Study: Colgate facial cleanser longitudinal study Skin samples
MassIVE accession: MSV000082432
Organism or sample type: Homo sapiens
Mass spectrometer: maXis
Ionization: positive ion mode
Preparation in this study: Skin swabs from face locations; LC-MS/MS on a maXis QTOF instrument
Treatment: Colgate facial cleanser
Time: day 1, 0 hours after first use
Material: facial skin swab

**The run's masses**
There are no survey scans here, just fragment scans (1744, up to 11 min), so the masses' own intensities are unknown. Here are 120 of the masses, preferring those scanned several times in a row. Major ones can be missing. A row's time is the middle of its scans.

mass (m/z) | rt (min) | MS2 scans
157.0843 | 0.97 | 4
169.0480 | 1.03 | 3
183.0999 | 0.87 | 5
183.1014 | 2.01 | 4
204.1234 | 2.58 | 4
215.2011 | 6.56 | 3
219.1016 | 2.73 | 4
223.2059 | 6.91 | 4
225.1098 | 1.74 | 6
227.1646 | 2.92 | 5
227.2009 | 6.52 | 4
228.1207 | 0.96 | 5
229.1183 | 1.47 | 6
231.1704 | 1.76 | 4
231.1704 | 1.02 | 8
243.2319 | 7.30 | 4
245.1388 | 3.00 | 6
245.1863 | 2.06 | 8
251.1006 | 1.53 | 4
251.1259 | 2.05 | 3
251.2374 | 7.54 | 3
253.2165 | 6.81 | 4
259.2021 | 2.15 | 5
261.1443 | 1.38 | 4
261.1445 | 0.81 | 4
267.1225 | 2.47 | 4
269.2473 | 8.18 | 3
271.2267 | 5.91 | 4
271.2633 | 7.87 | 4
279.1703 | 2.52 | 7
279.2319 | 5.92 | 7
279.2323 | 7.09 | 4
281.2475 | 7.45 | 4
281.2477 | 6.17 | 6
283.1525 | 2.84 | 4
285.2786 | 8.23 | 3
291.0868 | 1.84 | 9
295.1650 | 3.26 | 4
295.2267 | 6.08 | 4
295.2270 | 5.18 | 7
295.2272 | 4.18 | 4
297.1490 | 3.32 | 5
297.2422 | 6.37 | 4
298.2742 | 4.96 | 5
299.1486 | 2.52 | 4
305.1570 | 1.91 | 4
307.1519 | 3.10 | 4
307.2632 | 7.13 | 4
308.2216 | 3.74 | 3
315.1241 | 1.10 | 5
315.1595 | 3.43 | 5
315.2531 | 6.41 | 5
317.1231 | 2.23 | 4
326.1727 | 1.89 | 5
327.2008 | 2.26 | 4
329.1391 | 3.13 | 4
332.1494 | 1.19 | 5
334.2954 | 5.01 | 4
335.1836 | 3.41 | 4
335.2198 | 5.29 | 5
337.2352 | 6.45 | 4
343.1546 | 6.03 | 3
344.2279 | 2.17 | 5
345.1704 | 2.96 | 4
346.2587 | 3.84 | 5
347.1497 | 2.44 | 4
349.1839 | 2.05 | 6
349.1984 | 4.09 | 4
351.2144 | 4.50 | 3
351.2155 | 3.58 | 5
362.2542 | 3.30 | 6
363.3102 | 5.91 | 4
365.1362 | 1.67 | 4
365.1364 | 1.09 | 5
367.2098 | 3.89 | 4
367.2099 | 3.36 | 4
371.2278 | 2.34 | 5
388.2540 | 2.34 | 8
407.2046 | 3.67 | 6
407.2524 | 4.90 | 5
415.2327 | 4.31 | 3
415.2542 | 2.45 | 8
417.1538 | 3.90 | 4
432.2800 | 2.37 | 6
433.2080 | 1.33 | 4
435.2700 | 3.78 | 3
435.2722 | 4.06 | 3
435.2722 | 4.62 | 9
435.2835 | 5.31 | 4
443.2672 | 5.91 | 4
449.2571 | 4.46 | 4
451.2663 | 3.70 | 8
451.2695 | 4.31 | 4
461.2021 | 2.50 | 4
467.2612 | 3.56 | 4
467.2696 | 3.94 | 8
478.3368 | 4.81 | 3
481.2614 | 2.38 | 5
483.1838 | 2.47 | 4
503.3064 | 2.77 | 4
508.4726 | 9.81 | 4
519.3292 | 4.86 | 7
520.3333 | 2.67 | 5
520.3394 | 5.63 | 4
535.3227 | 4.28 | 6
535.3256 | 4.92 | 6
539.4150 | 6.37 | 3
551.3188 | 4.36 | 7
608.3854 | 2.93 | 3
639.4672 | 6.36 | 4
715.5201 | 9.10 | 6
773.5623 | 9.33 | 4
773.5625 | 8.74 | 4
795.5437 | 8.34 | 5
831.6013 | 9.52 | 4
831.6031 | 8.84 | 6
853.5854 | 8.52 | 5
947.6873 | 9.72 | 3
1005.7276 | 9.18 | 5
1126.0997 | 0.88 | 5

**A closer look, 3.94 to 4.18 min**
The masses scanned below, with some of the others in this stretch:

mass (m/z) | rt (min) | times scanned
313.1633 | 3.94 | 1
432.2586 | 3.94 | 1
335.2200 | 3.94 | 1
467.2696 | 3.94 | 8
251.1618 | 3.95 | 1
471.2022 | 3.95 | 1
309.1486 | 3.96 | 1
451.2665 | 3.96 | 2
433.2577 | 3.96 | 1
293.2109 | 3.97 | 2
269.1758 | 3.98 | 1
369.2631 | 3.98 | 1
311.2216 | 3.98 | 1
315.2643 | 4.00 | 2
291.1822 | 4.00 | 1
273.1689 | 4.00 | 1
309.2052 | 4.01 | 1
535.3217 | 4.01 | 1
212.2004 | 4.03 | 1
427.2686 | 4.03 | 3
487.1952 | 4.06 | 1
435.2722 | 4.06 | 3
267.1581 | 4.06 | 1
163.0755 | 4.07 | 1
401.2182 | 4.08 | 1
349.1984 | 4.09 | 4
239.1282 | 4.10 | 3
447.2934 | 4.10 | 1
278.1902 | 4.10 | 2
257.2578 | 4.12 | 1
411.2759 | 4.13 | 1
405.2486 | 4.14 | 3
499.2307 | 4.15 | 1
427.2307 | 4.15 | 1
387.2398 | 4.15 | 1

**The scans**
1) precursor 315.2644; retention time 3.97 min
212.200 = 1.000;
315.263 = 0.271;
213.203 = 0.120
[M+H]+ of C17H34N2O3; best candidate, uncertain: 2-[3-(decanoylamino)propyl-dimethylazaniumyl]acetate, CCCCCCCCCC(=O)NCCC[N+](C)(C)CC(=O)[O-].
Assigned peaks: 212.200 C13H26NO+; 315.263 C17H35N2O3+ (precursor)
Candidates for C17H34N2O3 [M+H]+, with the chance of each: 2-[3-(decanoylamino)propyl-dimethylazaniumyl]acetate, CCCCCCCCCC(=O)NCCC[N+](C)(C)CC(=O)[O-] 0.68; none of these 0.32

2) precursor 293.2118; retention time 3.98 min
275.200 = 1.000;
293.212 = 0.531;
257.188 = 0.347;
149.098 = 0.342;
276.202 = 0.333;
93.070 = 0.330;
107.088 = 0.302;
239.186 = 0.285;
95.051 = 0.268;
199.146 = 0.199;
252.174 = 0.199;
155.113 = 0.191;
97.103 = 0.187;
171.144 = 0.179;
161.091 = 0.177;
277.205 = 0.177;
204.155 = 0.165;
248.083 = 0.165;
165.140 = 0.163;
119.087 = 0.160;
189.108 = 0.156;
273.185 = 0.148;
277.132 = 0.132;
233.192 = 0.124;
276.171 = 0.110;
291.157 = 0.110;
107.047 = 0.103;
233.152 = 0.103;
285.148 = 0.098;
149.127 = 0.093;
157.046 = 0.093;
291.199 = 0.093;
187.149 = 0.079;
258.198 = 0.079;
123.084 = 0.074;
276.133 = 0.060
Best ion formula, uncertain: C18H29O3+. Some main peaks are unassigned, so the spectrum may be mixed.

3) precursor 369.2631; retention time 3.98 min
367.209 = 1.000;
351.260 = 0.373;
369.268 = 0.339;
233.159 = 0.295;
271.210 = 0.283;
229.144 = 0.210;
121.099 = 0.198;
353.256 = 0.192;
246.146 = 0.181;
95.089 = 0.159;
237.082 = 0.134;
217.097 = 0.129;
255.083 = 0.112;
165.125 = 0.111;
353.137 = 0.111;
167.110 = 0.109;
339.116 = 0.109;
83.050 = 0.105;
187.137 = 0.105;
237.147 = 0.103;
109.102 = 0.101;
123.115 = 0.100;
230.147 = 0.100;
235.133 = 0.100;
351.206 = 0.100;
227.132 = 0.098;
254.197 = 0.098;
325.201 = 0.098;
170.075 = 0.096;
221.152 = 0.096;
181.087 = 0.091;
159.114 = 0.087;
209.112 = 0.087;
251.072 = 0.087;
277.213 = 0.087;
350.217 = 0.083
Best ion formula, uncertain: C21H37O5+. A better scan would help confirm this. Some main peaks are unassigned, so the spectrum may be mixed.

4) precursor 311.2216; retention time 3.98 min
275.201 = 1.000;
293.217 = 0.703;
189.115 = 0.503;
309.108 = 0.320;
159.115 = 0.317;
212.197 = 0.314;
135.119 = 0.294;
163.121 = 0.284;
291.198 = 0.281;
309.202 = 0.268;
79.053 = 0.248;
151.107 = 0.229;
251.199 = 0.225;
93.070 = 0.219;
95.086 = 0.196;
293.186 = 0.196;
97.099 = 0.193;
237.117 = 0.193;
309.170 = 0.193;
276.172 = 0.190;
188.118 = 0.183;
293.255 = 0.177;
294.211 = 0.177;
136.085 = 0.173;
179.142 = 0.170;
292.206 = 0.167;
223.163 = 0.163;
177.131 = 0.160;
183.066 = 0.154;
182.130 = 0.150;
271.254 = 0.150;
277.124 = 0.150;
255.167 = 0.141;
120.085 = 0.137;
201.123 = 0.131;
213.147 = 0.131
Ion formula C18H31O4+; adduct and structure open. Some main peaks are unassigned, so the spectrum may be mixed.

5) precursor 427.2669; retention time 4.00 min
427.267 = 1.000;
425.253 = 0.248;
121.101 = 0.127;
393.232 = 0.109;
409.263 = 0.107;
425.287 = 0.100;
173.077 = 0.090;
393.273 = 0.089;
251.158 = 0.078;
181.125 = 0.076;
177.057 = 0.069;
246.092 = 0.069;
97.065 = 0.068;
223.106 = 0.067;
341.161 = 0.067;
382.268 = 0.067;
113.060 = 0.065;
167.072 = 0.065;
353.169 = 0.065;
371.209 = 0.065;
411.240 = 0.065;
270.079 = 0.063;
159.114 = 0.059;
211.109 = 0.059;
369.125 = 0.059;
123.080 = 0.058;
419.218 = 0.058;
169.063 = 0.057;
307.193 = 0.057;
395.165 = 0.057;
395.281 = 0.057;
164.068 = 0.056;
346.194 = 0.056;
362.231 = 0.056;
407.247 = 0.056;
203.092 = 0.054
Low-mass fragments fit 121.101 C9H13+, 113.060 C6H9O2+, 97.065 C6H9O+.

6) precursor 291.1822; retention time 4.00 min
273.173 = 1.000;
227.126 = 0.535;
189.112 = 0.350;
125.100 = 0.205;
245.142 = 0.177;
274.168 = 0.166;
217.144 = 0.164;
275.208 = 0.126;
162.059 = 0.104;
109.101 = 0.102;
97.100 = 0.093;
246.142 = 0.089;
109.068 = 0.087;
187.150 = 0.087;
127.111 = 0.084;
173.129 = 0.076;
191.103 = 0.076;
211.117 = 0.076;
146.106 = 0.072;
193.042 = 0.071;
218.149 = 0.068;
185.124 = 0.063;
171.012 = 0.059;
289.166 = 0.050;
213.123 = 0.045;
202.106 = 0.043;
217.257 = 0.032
Neutral losses: H2O to 273.173. Low-mass fragments fit 109.101 C8H13+.

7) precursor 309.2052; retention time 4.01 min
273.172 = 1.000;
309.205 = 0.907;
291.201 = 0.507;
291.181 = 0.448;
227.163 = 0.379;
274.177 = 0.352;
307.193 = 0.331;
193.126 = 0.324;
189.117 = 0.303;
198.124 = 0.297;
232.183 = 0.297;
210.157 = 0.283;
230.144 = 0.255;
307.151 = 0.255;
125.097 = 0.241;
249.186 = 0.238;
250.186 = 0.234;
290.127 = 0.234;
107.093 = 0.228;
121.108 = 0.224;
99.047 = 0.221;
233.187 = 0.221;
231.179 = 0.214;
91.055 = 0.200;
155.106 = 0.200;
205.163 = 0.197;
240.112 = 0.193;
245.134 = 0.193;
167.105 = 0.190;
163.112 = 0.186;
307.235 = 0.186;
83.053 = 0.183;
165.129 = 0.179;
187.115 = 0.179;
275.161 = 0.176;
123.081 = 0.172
Best ion formula, uncertain: C18H29O4+. A better scan would help confirm this. Some main peaks are unassigned, so the spectrum may be mixed.

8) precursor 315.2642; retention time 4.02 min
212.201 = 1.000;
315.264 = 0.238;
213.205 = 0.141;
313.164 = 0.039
[M+H]+ of C17H34N2O3; best candidate, uncertain: 2-[3-(decanoylamino)propyl-dimethylazaniumyl]acetate, CCCCCCCCCC(=O)NCCC[N+](C)(C)CC(=O)[O-].
Assigned peaks: 212.201 C13H26NO+; 315.264 C17H35N2O3+ (precursor)
Candidates for C17H34N2O3 [M+H]+, with the chance of each: 2-[3-(decanoylamino)propyl-dimethylazaniumyl]acetate, CCCCCCCCCC(=O)NCCC[N+](C)(C)CC(=O)[O-] 0.68; none of these 0.32

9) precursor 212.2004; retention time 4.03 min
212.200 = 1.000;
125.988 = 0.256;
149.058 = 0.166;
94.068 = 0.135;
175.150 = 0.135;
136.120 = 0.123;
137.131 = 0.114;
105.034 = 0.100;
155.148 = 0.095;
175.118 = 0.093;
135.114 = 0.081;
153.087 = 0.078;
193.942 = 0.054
Best ion formula, uncertain: C13H26NO+. A better scan would help confirm this.

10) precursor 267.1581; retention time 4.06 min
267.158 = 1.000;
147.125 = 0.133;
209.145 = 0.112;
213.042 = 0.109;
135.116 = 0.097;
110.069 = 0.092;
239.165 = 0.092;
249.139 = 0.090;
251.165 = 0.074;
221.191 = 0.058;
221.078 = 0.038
Best ion formula, uncertain: C15H23O4+. A better scan would help confirm this.

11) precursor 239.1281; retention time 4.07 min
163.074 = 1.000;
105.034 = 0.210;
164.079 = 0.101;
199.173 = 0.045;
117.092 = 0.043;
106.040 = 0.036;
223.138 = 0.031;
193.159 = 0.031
Ion formula C13H19O4+; adduct and structure open. A better scan would help confirm this.

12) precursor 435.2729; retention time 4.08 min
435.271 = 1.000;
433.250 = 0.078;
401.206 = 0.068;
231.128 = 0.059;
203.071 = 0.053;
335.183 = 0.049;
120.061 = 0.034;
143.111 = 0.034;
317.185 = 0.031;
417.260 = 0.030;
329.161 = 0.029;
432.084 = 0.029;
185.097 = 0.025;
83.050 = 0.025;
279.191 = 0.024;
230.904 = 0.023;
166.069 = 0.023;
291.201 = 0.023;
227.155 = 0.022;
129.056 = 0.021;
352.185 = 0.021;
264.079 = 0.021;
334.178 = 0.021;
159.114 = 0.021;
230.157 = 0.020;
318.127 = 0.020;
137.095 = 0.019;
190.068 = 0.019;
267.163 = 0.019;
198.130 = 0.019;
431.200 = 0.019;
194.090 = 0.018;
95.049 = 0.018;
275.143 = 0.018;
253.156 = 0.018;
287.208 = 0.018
Low-mass fragments fit 95.049 C6H7O+, 83.050 C5H7O+.

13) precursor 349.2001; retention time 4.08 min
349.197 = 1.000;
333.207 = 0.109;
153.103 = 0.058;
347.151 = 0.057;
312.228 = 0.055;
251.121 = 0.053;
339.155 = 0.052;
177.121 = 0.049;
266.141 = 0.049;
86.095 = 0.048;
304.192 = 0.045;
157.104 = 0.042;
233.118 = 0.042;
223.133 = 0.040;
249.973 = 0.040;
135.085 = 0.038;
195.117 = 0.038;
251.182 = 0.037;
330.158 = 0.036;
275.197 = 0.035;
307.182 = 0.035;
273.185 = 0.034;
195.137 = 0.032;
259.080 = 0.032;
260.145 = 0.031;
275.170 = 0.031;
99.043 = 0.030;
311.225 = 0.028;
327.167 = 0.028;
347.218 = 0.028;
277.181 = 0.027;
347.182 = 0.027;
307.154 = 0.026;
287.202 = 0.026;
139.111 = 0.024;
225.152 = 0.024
Neutral losses: C3H6 to 307.154. Low-mass fragments fit 153.103 C8H13N2O+.

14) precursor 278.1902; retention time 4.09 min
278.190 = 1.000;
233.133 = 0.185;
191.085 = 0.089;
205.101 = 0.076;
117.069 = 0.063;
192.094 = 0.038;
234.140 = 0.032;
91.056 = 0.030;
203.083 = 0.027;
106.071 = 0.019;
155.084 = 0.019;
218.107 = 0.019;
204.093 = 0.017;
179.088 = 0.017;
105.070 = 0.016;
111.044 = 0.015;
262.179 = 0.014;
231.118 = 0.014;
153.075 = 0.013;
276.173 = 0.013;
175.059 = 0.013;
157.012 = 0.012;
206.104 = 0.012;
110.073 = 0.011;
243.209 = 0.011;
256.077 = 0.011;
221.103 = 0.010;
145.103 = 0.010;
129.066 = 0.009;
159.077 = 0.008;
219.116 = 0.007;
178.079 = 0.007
Ion formula C20H24N+; adduct and structure open. Class: Dibenzocycloheptenes.
Assigned peaks: 105.070 C8H9+; 117.069 C9H9+; 191.085 C15H11+ (C5H13N lost); 192.094 C15H12+•; 205.101 C16H13+ (C4H11N lost); 233.133 C18H17+ (C2H7N lost); 234.140 C18H18+•; 278.190 C20H24N+ (precursor)

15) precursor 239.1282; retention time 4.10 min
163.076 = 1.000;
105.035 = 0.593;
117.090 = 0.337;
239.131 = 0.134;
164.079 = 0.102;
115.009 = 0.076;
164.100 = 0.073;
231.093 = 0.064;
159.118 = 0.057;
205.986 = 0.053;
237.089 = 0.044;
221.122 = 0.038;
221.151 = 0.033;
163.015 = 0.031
Ion formula C13H19O4+; adduct and structure open. A better scan would help confirm this.

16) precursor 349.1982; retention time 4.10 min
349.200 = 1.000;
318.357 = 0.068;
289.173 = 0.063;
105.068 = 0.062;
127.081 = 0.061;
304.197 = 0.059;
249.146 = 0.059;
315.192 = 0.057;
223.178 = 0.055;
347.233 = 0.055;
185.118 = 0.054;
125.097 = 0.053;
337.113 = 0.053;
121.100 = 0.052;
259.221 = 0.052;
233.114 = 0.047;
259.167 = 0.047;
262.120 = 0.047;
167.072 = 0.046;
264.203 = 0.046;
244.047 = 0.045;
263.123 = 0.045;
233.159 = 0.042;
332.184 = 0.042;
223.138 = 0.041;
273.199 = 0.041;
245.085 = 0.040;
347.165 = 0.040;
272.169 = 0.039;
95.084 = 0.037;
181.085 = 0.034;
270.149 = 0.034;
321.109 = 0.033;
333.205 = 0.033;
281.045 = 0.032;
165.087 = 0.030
Best ion formula, uncertain: C18H30NaO5+. A better scan would help confirm this.

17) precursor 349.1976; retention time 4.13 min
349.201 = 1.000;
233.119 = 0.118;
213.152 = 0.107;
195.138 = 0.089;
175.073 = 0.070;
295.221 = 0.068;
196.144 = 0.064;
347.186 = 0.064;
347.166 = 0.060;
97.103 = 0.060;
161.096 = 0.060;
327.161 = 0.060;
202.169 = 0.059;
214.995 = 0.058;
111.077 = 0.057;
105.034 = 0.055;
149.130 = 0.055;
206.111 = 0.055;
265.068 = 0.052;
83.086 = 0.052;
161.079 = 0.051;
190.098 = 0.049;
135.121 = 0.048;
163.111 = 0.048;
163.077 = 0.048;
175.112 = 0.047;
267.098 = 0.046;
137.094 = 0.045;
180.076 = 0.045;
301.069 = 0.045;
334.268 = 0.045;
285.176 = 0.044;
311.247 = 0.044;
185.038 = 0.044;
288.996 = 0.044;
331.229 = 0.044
Best ion formula, uncertain: C18H30NaO5+. A better scan would help confirm this.

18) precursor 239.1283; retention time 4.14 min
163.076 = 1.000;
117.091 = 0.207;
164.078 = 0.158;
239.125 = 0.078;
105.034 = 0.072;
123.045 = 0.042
Likely formula C13H18O4 ([M+H]+, ion C13H19O4+).
Assigned peaks: 105.034 C7H5O+; 117.091 C6H13O2+; 123.045 C7H7O2+; 163.076 C10H11O2+ (C3H8O2 lost)

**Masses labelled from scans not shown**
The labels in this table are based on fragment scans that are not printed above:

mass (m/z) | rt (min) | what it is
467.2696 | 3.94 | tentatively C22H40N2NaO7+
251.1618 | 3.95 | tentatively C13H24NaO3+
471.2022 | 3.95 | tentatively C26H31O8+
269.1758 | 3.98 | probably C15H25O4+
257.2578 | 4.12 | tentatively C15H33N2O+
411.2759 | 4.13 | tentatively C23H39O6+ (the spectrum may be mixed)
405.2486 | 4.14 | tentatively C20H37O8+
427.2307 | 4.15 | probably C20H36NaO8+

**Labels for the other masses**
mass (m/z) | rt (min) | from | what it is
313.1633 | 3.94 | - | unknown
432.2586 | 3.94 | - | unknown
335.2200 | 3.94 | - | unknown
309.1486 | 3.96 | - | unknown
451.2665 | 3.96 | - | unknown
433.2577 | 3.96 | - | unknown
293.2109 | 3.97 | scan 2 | tentatively C18H29O3+ (the spectrum may be mixed)
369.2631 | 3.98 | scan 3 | tentatively C21H37O5+ (the spectrum may be mixed)
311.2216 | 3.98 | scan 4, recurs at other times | probably C18H31O4+ (the spectrum may be mixed) (perhaps background, or a peak's tail)
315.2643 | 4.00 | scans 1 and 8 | tentatively 2-[3-(decanoylamino)propyl-dimethylazaniumyl]acetate, C17H34N2O3 [M+H]+, usually a lab contaminant
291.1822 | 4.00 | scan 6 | unknown
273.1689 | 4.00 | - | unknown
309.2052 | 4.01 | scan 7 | tentatively C18H29O4+ (the spectrum may be mixed)
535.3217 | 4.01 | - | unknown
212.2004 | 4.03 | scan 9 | tentatively C13H26NO+
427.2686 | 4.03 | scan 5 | unknown
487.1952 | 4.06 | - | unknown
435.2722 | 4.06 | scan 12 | unknown
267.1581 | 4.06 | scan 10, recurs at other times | tentatively C15H23O4+ (perhaps background, or a peak's tail)
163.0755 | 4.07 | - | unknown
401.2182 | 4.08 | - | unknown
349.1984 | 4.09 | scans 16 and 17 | tentatively C18H30NaO5+
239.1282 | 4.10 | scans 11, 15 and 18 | probably C13H18O4 [M+H]+
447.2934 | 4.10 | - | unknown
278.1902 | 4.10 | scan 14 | C20H24N+
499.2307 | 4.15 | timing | probably [2M+Na]+ of the molecule that gives 239.1282 (C13H18O4)
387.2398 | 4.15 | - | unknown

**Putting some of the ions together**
- At 4.10 min, 2 masses probably come from one molecule, C13H18O4: 239.1282 [M+H]+ and 499.2307 [2M+Na]+.